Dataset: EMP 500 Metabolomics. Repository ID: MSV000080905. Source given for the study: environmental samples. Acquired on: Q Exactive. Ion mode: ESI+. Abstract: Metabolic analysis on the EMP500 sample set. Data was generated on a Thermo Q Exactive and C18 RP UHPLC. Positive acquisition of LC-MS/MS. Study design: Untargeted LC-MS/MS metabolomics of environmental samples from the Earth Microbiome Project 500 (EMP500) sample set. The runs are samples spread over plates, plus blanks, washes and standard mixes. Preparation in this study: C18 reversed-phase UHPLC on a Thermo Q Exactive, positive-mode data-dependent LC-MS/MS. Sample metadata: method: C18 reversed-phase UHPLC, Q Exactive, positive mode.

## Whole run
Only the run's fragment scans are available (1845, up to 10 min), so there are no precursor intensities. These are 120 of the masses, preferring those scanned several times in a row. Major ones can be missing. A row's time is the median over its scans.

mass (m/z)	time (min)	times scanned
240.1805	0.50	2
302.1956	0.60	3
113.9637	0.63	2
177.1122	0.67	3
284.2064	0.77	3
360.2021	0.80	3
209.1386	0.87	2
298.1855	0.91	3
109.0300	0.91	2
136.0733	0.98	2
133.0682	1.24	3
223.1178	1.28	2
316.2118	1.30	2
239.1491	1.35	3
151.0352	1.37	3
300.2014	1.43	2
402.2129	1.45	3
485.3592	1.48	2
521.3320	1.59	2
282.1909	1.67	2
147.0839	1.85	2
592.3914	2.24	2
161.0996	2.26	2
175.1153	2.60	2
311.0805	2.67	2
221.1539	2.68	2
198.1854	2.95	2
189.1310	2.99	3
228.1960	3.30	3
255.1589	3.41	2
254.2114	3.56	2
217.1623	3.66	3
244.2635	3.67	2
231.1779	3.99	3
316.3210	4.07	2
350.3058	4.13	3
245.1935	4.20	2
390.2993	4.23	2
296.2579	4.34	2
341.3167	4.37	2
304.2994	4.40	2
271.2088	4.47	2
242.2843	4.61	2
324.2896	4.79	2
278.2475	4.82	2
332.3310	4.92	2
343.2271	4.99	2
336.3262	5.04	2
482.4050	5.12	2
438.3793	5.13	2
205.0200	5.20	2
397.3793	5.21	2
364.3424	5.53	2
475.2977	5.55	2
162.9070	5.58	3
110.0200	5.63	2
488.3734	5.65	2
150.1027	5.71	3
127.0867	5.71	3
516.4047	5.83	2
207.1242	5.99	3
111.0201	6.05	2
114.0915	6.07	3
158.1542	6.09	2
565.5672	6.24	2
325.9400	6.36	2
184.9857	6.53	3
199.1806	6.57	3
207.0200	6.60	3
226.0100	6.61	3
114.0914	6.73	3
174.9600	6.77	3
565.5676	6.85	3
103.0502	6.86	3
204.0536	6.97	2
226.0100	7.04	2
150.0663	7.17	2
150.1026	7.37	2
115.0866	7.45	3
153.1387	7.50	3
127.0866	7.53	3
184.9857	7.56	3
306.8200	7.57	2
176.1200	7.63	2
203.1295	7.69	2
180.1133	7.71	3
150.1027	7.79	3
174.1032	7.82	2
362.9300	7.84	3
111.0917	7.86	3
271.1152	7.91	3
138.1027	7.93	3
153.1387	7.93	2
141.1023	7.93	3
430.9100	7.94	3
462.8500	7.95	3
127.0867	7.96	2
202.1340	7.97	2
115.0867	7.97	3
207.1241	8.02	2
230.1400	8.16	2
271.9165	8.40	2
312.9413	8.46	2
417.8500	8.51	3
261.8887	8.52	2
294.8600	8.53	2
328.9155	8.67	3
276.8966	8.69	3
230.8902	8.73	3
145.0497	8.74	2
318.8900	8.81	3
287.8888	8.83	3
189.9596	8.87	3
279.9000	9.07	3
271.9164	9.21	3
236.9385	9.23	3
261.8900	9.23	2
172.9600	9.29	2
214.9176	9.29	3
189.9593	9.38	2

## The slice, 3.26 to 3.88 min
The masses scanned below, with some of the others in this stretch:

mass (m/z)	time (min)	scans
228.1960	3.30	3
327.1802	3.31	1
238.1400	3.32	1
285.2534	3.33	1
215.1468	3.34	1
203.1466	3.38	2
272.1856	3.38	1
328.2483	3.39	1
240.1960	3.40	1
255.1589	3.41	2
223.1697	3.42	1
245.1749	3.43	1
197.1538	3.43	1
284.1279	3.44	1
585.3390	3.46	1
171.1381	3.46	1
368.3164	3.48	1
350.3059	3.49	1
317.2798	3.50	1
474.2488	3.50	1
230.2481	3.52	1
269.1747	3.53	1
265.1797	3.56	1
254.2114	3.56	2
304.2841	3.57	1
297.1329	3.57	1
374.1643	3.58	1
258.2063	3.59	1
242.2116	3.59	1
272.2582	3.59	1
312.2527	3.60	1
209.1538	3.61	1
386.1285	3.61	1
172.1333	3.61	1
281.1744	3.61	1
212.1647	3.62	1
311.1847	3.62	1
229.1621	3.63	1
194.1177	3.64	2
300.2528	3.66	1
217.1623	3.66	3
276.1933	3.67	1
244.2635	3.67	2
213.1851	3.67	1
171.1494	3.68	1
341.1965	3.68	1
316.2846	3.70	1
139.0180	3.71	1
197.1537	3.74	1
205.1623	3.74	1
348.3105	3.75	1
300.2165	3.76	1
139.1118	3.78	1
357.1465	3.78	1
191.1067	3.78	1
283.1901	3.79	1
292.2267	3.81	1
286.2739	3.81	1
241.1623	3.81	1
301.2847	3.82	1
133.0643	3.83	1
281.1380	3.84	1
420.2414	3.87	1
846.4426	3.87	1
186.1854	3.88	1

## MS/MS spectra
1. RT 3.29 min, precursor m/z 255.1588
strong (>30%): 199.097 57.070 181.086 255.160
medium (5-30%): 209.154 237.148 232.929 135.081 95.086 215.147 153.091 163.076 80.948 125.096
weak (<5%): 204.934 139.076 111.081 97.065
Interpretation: C14H23O4+; most likely C14H22O4 as [M+H]+. No structure assigned. (p = 0.96).
Peak assignments:
- 57.070 = C4H9+
- 95.086 = C7H11+
- 125.096 = C8H13O+
- 135.081 = C9H11O+
- 153.091 = C9H13O2+
- 181.086 = C10H13O3+ loss of C4H10O
- 199.097 = C10H15O4+ loss of C4H8
- 209.154 = C13H21O2+ loss of CH2O2
- 237.148 = C14H21O3+ loss of H2O
- 255.160 = precursor

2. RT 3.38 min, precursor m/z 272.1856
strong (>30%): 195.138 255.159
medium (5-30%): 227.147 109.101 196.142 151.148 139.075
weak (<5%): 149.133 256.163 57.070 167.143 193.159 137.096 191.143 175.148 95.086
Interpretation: Comes out with scan 1, and together they fit one molecule, C14H22O4, as [M+H]+ there and [M+NH4]+ here. So this ion is probably C14H26NO4+.
Peak assignments:
- 109.101 = C8H13+
- 139.075 = C8H11O2+
- 149.133 = C11H17+
- 151.148 = C11H19+
- 195.138 = C12H19O2+ loss of C2H7NO2
- 255.159 = C14H23O4+ loss of NH3

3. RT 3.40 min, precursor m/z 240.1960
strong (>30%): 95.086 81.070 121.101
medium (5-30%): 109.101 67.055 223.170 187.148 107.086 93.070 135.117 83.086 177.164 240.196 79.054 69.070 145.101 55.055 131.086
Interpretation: Composition C14H26NO2+; not identified further. (p = 0.99).
Peak assignments:
- 55.055 = C4H7+
- 67.055 = C5H7+
- 69.070 = C5H9+
- 79.054 = C6H7+
- 81.070 = C6H9+
- 83.086 = C6H11+
- 93.070 = C7H9+
- 95.086 = C7H11+
- 107.086 = C8H11+
- 109.101 = C8H13+
- 121.101 = C9H13+
- 131.086 = C10H11+
- 135.117 = C10H15+
- 145.101 = C11H13+
- 177.164 = C13H21+ loss of CH5NO2
- 187.148 = C14H19+ loss of 2 H2O + NH3
- 223.170 = C14H23O2+ loss of NH3
- 240.196 = precursor

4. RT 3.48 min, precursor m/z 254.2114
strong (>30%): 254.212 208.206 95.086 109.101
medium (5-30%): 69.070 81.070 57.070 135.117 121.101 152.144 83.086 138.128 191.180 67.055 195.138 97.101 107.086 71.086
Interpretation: Composition C15H28NO2+; not identified further. (p = 0.99).
Peak assignments:
- 57.070 = C4H9+
- 67.055 = C5H7+
- 69.070 = C5H9+
- 71.086 = C5H11+
- 81.070 = C6H9+
- 83.086 = C6H11+
- 95.086 = C7H11+
- 97.101 = C7H13+
- 107.086 = C8H11+
- 109.101 = C8H13+
- 121.101 = C9H13+
- 135.117 = C10H15+
- 138.128 = C9H16N+
- 152.144 = C10H18N+
- 191.180 = C14H23+ loss of CH5NO2
- 195.138 = C12H19O2+ loss of C3H9N
- 208.206 = C14H26N+ loss of CH2O2
- 254.212 = precursor

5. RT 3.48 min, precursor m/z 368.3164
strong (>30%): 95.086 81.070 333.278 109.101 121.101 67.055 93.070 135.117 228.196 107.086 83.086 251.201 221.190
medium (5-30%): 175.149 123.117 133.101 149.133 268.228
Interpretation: Tentatively the lipid FA 20:1 amide of glycine (C22H41NO3, [M+H]+). (p = 0.51).
Peak assignments:
- 67.055 = C5H7+
- 81.070 = C6H9+
- 83.086 = C6H11+
- 93.070 = C7H9+
- 95.086 = C7H11+
- 107.086 = C8H11+
- 109.101 = C8H13+
- 121.101 = C9H13+
- 123.117 = C9H15+
- 133.101 = C10H13+
- 135.117 = C10H15+
- 149.133 = C11H17+
- 175.149 = C13H19+
- 221.190 = C15H25O+
- 228.196 = C13H26NO2+
- 251.201 = C16H27O2+
- 268.228 = C16H30NO2+
- 333.278 = C22H37O2+ loss of H2O + NH3

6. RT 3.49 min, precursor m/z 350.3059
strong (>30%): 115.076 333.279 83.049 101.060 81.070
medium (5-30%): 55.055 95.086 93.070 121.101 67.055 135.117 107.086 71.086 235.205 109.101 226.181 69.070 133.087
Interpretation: Comes out with scan 5, and the two masses fit one molecule, C22H41NO3, as [M+H]+ there and [M+H-H2O]+ here. The ion is then C22H40NO2+.
Peak assignments:
- 55.055 = C4H7+
- 67.055 = C5H7+
- 69.070 = C5H9+
- 71.086 = C5H11+
- 81.070 = C6H9+
- 83.049 = C5H7O+
- 93.070 = C7H9+
- 95.086 = C7H11+
- 101.060 = C5H9O2+
- 107.086 = C8H11+
- 109.101 = C8H13+
- 115.076 = C6H11O2+
- 121.101 = C9H13+
- 135.117 = C10H15+
- 226.181 = C13H24NO2+
- 235.205 = C16H27O+
- 333.279 = C22H37O2+ loss of NH3

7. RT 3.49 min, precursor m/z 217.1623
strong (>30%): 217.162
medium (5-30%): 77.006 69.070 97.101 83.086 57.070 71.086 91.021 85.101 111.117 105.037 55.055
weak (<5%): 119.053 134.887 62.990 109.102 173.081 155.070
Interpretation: C12H25OS+; most likely C12H24OS as [M+H]+. No structure assigned. (p = 0.93).
Peak assignments:
- 55.055 = C4H7+
- 57.070 = C4H9+
- 62.990 = CH3OS+
- 69.070 = C5H9+
- 71.086 = C5H11+
- 77.006 = C2H5OS+
- 83.086 = C6H11+
- 85.101 = C6H13+
- 91.021 = C3H7OS+
- 97.101 = C7H13+
- 105.037 = C4H9OS+
- 109.102 = C8H13+
- 111.117 = C8H15+
- 119.053 = C5H11OS+ loss of C7H14
- 217.162 = precursor
Ranked candidates for C12H24OS [M+H]+:
- CCCCCCCCCCCC=S=O (in silico) (0.10)
- not listed (0.90)

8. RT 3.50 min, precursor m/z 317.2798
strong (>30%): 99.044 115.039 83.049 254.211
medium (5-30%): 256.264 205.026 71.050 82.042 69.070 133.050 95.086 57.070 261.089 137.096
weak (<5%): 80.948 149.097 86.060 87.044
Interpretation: Low-mass fragments fit 115.039 C5H7O3+, 99.044 C5H7O2+, 95.086 C7H11+, 83.049 C5H7O+, 71.050 C4H7O+, 69.070 C5H9+, 57.070 C4H9+. Formula candidates: C17H37N2O3+, score 0.48.

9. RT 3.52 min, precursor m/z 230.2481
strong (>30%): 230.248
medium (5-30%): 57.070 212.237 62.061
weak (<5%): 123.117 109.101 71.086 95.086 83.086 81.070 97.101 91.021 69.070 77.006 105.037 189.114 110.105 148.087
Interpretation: Composition C14H32NO+; not identified further. (p = 1.00).
Peak assignments:
- 57.070 = C4H9+
- 62.061 = C2H8NO+
- 69.070 = C5H9+
- 71.086 = C5H11+
- 81.070 = C6H9+
- 83.086 = C6H11+
- 95.086 = C7H11+
- 97.101 = C7H13+
- 109.101 = C8H13+
- 123.117 = C9H15+
- 212.237 = C14H30N+ loss of H2O
- 230.248 = precursor

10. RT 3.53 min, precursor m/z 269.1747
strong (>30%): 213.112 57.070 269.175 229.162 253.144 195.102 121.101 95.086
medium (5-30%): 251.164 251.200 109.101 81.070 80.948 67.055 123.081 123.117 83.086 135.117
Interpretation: Composition C15H25O4+; not identified further. (p = 0.99).
Peak assignments:
- 57.070 = C4H9+
- 67.055 = C5H7+
- 81.070 = C6H9+
- 83.086 = C6H11+
- 95.086 = C7H11+
- 109.101 = C8H13+
- 121.101 = C9H13+
- 123.081 = C8H11O+
- 123.117 = C9H15+
- 135.117 = C10H15+
- 195.102 = C11H15O3+ loss of C4H10O
- 213.112 = C11H17O4+ loss of C4H8
- 251.164 = C15H23O3+ loss of H2O
- 253.144 = C14H21O4+ loss of CH4
- 269.175 = precursor

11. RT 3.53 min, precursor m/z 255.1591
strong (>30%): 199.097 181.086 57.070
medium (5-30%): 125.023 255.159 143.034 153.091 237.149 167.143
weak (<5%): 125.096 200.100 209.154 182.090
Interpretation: C14H23O4+; most likely C14H22O4 as [M+H]+. No structure assigned. (p = 0.89).
Peak assignments:
- 57.070 = C4H9+
- 125.023 = C6H5O3+
- 125.096 = C8H13O+
- 143.034 = C6H7O4+
- 153.091 = C9H13O2+
- 167.143 = C11H19O+ loss of C3H4O3
- 181.086 = C10H13O3+ loss of C4H10O
- 199.097 = C10H15O4+ loss of C4H8
- 237.149 = C14H21O3+ loss of H2O
- 255.159 = precursor
Ranked candidates for C14H22O4 [M+H]+:
- ditert-butyl (2Z,4E)-hexa-2,4-dienedioate, CC(C)(C)OC(=O)C=CC=CC(=O)OC(C)(C)C (0.04)
- 2,4-ditert-butylhexa-2,4-dienedioic acid, CC(C)(C)C(=CC(=O)O)C=C(C(=O)O)C(C)(C)C (0.04)
- CC(C)COC(=O)C=CC=CC(=O)OCC(C)C (in silico) (0.04)
- not listed (0.88)

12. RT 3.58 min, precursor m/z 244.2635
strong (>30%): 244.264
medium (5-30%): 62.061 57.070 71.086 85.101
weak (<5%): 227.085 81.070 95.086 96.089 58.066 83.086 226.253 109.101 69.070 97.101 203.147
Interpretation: C15H34NO+; most likely C15H33NO as [M+H]+. No structure assigned. (p = 0.98).
Peak assignments:
- 57.070 = C4H9+
- 58.066 = C3H8N+
- 62.061 = C2H8NO+
- 71.086 = C5H11+
- 81.070 = C6H9+
- 83.086 = C6H11+
- 85.101 = C6H13+
- 95.086 = C7H11+
- 244.264 = precursor
Ranked candidates for C15H33NO [M+H]+:
- 2-(tridecan-2-ylamino)ethanol, CCCCCCCCCCCC(C)NCCO (0.15)
- not listed (0.85)

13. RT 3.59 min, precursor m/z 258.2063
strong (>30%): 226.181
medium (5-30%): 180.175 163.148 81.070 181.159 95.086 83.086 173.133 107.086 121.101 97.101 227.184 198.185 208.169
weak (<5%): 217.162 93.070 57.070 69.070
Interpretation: C14H28NO3+; most likely C14H27NO3 as [M+H]+. No structure assigned. (p = 0.99). Class: Fatty Acyls.
Peak assignments:
- 57.070 = C4H9+
- 81.070 = C6H9+
- 83.086 = C6H11+
- 93.070 = C7H9+
- 95.086 = C7H11+
- 97.101 = C7H13+
- 107.086 = C8H11+
- 121.101 = C9H13+
- 163.148 = C12H19+
- 173.133 = C13H17+
- 180.175 = C12H22N+ loss of C2H6O3
- 181.159 = C12H21O+ loss of C2H7NO2
- 198.185 = C12H24NO+ loss of C2H4O2
- 208.169 = C13H22NO+
- 226.181 = C13H24NO2+ loss of CH4O
Ranked candidates for C14H27NO3 [M+H]+:
- COC(=O)CCCCCCCCCCCC(N)=O (in silico) (0.09)
- 14-amino-14-oxotetradecanoic acid, NC(=O)CCCCCCCCCCCCC(=O)O (in silico) (0.03)
- not listed (0.88)

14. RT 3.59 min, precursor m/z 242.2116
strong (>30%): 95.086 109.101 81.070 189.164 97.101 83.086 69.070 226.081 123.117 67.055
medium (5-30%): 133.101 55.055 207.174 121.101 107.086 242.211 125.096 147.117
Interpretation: Composition C14H28NO2+; not identified further. (p = 1.00).
Peak assignments:
- 55.055 = C4H7+
- 67.055 = C5H7+
- 69.070 = C5H9+
- 81.070 = C6H9+
- 83.086 = C6H11+
- 95.086 = C7H11+
- 97.101 = C7H13+
- 107.086 = C8H11+
- 109.101 = C8H13+
- 121.101 = C9H13+
- 123.117 = C9H15+
- 125.096 = C8H13O+
- 133.101 = C10H13+
- 147.117 = C11H15+
- 189.164 = C14H21+ loss of 2 H2O + NH3
- 207.174 = C14H23O+ loss of H2O + NH3
- 242.211 = precursor

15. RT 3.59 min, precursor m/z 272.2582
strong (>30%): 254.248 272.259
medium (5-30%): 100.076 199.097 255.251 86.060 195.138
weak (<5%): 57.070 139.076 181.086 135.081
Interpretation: C16H34NO2+; most likely C16H33NO2 as [M+H]+. No structure assigned. (p = 0.80).
Peak assignments:
- 86.060 = C4H8NO+
- 100.076 = C5H10NO+
- 254.248 = C16H32NO+ loss of H2O
- 272.259 = precursor
Ranked candidates for C16H33NO2 [M+H]+:
- CCCCCCCCCCCCN1CCOC(O)C1 (in silico) (0.11)
- not listed (0.89)

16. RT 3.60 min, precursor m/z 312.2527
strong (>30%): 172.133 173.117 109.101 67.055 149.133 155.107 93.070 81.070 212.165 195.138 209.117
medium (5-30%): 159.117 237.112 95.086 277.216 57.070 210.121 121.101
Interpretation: Composition C18H34NO3+; not identified further. (p = 0.97).
Peak assignments:
- 57.070 = C4H9+
- 67.055 = C5H7+
- 81.070 = C6H9+
- 93.070 = C7H9+
- 95.086 = C7H11+
- 109.101 = C8H13+
- 121.101 = C9H13+
- 149.133 = C11H17+
- 155.107 = C9H15O2+
- 159.117 = C12H15+
- 172.133 = C9H18NO2+
- 173.117 = C9H17O3+
- 195.138 = C12H19O2+
- 212.165 = C12H22NO2+
- 277.216 = C18H29O2+ loss of H2O + NH3

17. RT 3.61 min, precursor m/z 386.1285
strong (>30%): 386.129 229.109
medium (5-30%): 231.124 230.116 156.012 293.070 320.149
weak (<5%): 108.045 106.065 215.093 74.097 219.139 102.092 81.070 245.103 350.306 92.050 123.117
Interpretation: C18H20N5O3S+; most likely C18H19N5O3S as [M+H]+. No structure assigned. (p = 0.96).
Peak assignments:
- 74.097 = C4H12N+
- 81.070 = C6H9+
- 92.050 = C6H6N+
- 102.092 = C5H12NO+
- 106.065 = C7H8N+
- 108.045 = C6H6NO+
- 123.117 = C9H15+
- 156.012 = C6H6NO2S+
- 215.093 = C11H11N4O+
- 229.109 = C12H13N4O+
- 230.116 = C12H14N4O+•
- 231.124 = C12H15N4O+
- 245.103 = C12H13N4O2+
- 293.070 = C12H13N4O3S+ loss of C6H7N
- 386.129 = precursor
Ranked candidates for C18H19N5O3S [M+H]+:
- Nc1ccc(S(=O)(=O)Nc2nc3ccccc3nc2N2CCOCC2)cc1 (0.11)
- not listed (0.89)

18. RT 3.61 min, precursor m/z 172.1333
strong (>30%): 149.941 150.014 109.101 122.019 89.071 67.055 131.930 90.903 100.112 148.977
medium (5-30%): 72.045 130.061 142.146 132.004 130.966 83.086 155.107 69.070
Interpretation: Best ion formula, uncertain: C9H18NO2+. Some main peaks are unassigned, so the spectrum may be mixed.

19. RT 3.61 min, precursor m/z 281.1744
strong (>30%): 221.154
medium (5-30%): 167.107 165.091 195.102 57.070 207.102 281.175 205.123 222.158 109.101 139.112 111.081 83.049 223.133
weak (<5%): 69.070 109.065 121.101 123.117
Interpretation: C16H25O4+; most likely C16H24O4 as [M+H]+. No structure assigned. (p = 0.81).
Peak assignments:
- 57.070 = C4H9+
- 69.070 = C5H9+
- 83.049 = C5H7O+
- 109.065 = C7H9O+
- 109.101 = C8H13+
- 111.081 = C7H11O+
- 121.101 = C9H13+
- 123.117 = C9H15+
- 139.112 = C9H15O+
- 165.091 = C10H13O2+
- 167.107 = C10H15O2+
- 195.102 = C11H15O3+ loss of C5H10O
- 205.123 = C13H17O2+ loss of C3H8O2
- 207.102 = C12H15O3+ loss of C4H10O
- 221.154 = C14H21O2+ loss of C2H4O2
- 223.133 = C13H19O3+ loss of C3H6O
- 281.175 = precursor

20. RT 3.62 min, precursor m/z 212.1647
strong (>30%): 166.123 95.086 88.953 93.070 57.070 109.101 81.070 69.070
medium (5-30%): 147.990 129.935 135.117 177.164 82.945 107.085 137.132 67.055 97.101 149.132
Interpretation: Composition C12H22NO2+; not identified further. (p = 1.00).
Peak assignments:
- 57.070 = C4H9+
- 67.055 = C5H7+
- 69.070 = C5H9+
- 81.070 = C6H9+
- 93.070 = C7H9+
- 95.086 = C7H11+
- 97.101 = C7H13+
- 107.085 = C8H11+
- 109.101 = C8H13+
- 135.117 = C10H15+ loss of C2H7NO2
- 137.132 = C10H17+ loss of C2H5NO2
- 149.132 = C11H17+ loss of CH5NO2
- 166.123 = C10H16NO+ loss of C2H6O

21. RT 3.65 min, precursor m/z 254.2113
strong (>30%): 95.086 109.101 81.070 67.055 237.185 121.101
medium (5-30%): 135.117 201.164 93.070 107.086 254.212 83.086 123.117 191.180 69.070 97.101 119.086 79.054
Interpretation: Composition C15H28NO2+; not identified further. (p = 1.00).
Peak assignments:
- 67.055 = C5H7+
- 69.070 = C5H9+
- 79.054 = C6H7+
- 81.070 = C6H9+
- 83.086 = C6H11+
- 93.070 = C7H9+
- 95.086 = C7H11+
- 97.101 = C7H13+
- 107.086 = C8H11+
- 109.101 = C8H13+
- 119.086 = C9H11+
- 121.101 = C9H13+
- 123.117 = C9H15+
- 135.117 = C10H15+
- 191.180 = C14H23+ loss of CH5NO2
- 201.164 = C15H21+ loss of 2 H2O + NH3
- 237.185 = C15H25O2+ loss of NH3
- 254.212 = precursor

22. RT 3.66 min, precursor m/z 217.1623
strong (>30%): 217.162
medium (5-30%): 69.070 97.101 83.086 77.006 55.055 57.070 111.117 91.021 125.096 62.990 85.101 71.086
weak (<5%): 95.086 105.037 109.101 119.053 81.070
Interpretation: C12H25OS+; most likely C12H24OS as [M+H]+. No structure assigned. (p = 0.94).
Peak assignments:
- 55.055 = C4H7+
- 57.070 = C4H9+
- 62.990 = CH3OS+
- 69.070 = C5H9+
- 71.086 = C5H11+
- 77.006 = C2H5OS+
- 81.070 = C6H9+
- 83.086 = C6H11+
- 85.101 = C6H13+
- 91.021 = C3H7OS+
- 95.086 = C7H11+
- 97.101 = C7H13+
- 105.037 = C4H9OS+
- 109.101 = C8H13+
- 111.117 = C8H15+
- 119.053 = C5H11OS+ loss of C7H14
- 125.096 = C8H13O+
- 217.162 = precursor
Ranked candidates for C12H24OS [M+H]+:
- CCCCCCCCCCCC=S=O (in silico) (0.10)
- not listed (0.90)

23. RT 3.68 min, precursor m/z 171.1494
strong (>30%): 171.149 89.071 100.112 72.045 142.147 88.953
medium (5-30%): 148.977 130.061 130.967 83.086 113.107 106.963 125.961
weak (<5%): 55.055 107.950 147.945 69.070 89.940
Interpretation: C9H19N2O+; most likely C9H18N2O as [M+H]+. No structure assigned. (p = 0.90).
Peak assignments:
- 55.055 = C4H7+
- 72.045 = C3H6NO+ loss of C6H13N
- 83.086 = C6H11+ loss of C3H8N2O
- 89.071 = C3H9N2O+ loss of C6H10
- 100.112 = C6H14N+ loss of C3H5NO
- 113.107 = C6H13N2+ loss of C3H6O
- 171.149 = precursor
Ranked candidates for C9H18N2O [M+H]+:
- 3-Cyclohexyl-1,1-dimethylurea, CN(C)C(=O)NC1CCCCC1 (0.33)
- 1-Cyclohexyl-3-ethylurea, CCNC(=O)NC1CCCCC1 (0.04)
- not listed (0.63)

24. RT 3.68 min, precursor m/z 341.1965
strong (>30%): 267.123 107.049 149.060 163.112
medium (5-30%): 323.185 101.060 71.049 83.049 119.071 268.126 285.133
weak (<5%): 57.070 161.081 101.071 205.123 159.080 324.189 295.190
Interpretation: Composition C18H29O6+; not identified further. (p = 1.00). Class: Benzene and substituted derivatives.
Peak assignments:
- 57.070 = C4H9+
- 71.049 = C4H7O+
- 83.049 = C5H7O+
- 101.060 = C5H9O2+
- 107.049 = C7H7O+
- 119.071 = C5H11O3+
- 149.060 = C9H9O2+
- 163.112 = C11H15O+
- 267.123 = C14H19O5+ loss of C4H10O
- 285.133 = C14H21O6+ loss of C4H8
- 323.185 = C18H27O5+ loss of H2O

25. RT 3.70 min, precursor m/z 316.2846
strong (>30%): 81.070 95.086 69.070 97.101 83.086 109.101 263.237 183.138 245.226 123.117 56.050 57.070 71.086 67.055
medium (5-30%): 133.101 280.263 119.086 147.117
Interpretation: Composition C18H38NO3+; not identified further. (p = 1.00).
Peak assignments:
- 57.070 = C4H9+
- 67.055 = C5H7+
- 69.070 = C5H9+
- 71.086 = C5H11+
- 81.070 = C6H9+
- 83.086 = C6H11+
- 95.086 = C7H11+
- 97.101 = C7H13+
- 109.101 = C8H13+
- 119.086 = C9H11+
- 123.117 = C9H15+
- 133.101 = C10H13+
- 147.117 = C11H15+
- 245.226 = C18H29+
- 263.237 = C18H31O+ loss of 2 H2O + NH3
- 280.263 = C18H34NO+ loss of 2 H2O

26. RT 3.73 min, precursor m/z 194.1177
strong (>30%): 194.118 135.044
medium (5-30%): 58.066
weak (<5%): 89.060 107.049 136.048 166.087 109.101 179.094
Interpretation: C11H16NO2+; most likely C11H16NO2 as [M]+. No structure assigned. (p = 0.88).
Peak assignments:
- 58.066 = C3H8N+
- 107.049 = C7H7O+ loss of C4H9NO
- 135.044 = C8H7O2+ loss of C3H9N
- 194.118 = precursor
Ranked candidates for C11H16NO2 [M]+:
- (4-carboxyphenyl)methyl-trimethylazanium, C[N+](C)(C)Cc1ccc(C(=O)O)cc1 (0.57)
- (3-carboxyphenyl)methyl-trimethylazanium, C[N+](C)(C)Cc1cccc(C(=O)O)c1 (0.06)
- not listed (0.37)

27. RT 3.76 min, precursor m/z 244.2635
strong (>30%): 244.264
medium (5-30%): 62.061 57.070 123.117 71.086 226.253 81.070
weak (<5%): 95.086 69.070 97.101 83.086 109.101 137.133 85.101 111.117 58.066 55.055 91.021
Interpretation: C15H34NO+; most likely C15H33NO as [M+H]+. No structure assigned. (p = 0.72).
Peak assignments:
- 55.055 = C4H7+
- 57.070 = C4H9+
- 58.066 = C3H8N+
- 62.061 = C2H8NO+
- 69.070 = C5H9+
- 71.086 = C5H11+
- 81.070 = C6H9+
- 83.086 = C6H11+
- 85.101 = C6H13+
- 95.086 = C7H11+
- 97.101 = C7H13+
- 109.101 = C8H13+
- 111.117 = C8H15+
- 123.117 = C9H15+
- 226.253 = C15H32N+ loss of H2O
- 244.264 = precursor

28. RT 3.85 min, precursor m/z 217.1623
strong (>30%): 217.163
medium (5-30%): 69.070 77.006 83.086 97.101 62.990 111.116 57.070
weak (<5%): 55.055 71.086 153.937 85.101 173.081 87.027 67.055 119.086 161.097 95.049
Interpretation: C12H25OS+; most likely C12H24OS as [M+H]+. No structure assigned. (p = 0.90).
Peak assignments:
- 55.055 = C4H7+
- 57.070 = C4H9+
- 62.990 = CH3OS+
- 67.055 = C5H7+
- 69.070 = C5H9+
- 71.086 = C5H11+
- 77.006 = C2H5OS+
- 83.086 = C6H11+
- 85.101 = C6H13+
- 87.027 = C4H7S+
- 97.101 = C7H13+
- 111.116 = C8H15+
- 217.163 = precursor
Ranked candidates for C12H24OS [M+H]+:
- CCCCCCCCCCCC=S=O (in silico) (0.10)
- not listed (0.90)

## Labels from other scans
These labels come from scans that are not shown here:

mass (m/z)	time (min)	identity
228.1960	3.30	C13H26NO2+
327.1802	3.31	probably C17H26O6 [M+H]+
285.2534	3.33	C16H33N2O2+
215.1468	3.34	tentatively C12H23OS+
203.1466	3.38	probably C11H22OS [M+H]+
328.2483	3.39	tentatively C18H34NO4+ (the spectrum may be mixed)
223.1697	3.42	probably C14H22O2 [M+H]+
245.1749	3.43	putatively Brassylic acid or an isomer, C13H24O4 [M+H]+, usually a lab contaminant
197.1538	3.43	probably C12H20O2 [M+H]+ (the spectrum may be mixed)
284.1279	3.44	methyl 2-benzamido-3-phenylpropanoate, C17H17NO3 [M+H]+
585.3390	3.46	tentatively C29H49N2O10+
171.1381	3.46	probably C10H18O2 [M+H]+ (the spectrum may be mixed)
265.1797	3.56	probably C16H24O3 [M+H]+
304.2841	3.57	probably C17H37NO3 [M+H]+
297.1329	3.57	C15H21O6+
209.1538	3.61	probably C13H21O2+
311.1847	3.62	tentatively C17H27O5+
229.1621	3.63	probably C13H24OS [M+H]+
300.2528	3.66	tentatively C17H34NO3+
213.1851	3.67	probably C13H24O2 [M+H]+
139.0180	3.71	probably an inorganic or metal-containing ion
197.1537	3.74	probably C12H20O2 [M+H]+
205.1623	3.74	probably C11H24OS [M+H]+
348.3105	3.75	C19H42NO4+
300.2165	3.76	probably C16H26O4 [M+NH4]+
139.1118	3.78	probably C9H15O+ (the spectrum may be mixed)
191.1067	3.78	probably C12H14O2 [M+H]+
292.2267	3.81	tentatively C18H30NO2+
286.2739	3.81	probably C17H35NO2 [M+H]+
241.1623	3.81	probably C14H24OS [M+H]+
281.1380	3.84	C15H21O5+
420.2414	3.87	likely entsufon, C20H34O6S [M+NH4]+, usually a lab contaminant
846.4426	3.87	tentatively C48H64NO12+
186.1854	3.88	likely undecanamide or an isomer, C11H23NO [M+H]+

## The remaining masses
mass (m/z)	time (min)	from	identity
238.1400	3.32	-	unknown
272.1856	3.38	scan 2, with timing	probably [M+NH4]+ of the molecule that gives 255.1589 (C14H22O4)
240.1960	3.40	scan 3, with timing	probably [M+NH4]+ of the molecule that gives 223.1697 (C14H22O2)
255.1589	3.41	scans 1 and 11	probably C14H22O4 [M+H]+
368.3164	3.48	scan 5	tentatively FA 20:1 amide of glycine, C22H41NO3 [M+H]+
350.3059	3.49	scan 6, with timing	probably [M+H-H2O]+ of the molecule that gives 368.3164 (tentatively FA 20:1 amide of glycine)
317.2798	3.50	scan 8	unknown
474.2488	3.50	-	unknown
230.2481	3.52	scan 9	C14H32NO+
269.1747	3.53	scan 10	C15H25O4+
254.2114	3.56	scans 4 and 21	C15H28NO2+
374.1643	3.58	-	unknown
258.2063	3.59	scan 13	probably C14H27NO3 [M+H]+
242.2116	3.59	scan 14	C14H28NO2+
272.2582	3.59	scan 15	probably C16H33NO2 [M+H]+
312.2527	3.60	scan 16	C18H34NO3+
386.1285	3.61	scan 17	probably C18H19N5O3S [M+H]+
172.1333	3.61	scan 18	tentatively C9H18NO2+ (the spectrum may be mixed)
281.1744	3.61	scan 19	probably C16H24O4 [M+H]+
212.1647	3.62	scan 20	C12H22NO2+
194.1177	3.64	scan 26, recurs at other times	probably C11H16NO2 [M]+ (perhaps background, or a peak's tail)
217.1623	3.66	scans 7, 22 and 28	probably C12H24OS [M+H]+
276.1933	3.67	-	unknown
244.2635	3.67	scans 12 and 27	probably C15H33NO [M+H]+
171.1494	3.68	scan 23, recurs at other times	probably C9H18N2O [M+H]+ (perhaps background, or a peak's tail)
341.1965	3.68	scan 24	C18H29O6+
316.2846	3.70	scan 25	C18H38NO3+
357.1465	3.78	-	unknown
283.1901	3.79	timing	probably [M+H]+ of the molecule that gives 300.2165 (C16H26O4)
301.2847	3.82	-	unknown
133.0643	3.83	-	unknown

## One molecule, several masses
- At 3.41 min, 2 masses probably come from one molecule, C14H22O4: 255.1589 [M+H]+ and 272.1856 [M+NH4]+.
- At 3.42 min, 2 masses probably come from one molecule, C14H22O2: 223.1697 [M+H]+ and 240.1960 [M+NH4]+.
- At 3.48 min, 2 masses probably come from one molecule, tentatively FA 20:1 amide of glycine (C22H41NO3): 368.3164 [M+H]+ and 350.3059 [M+H-H2O]+.
- At 3.76 min, 2 masses probably come from one molecule, C16H26O4: 300.2165 [M+NH4]+ and 283.1901 [M+H]+.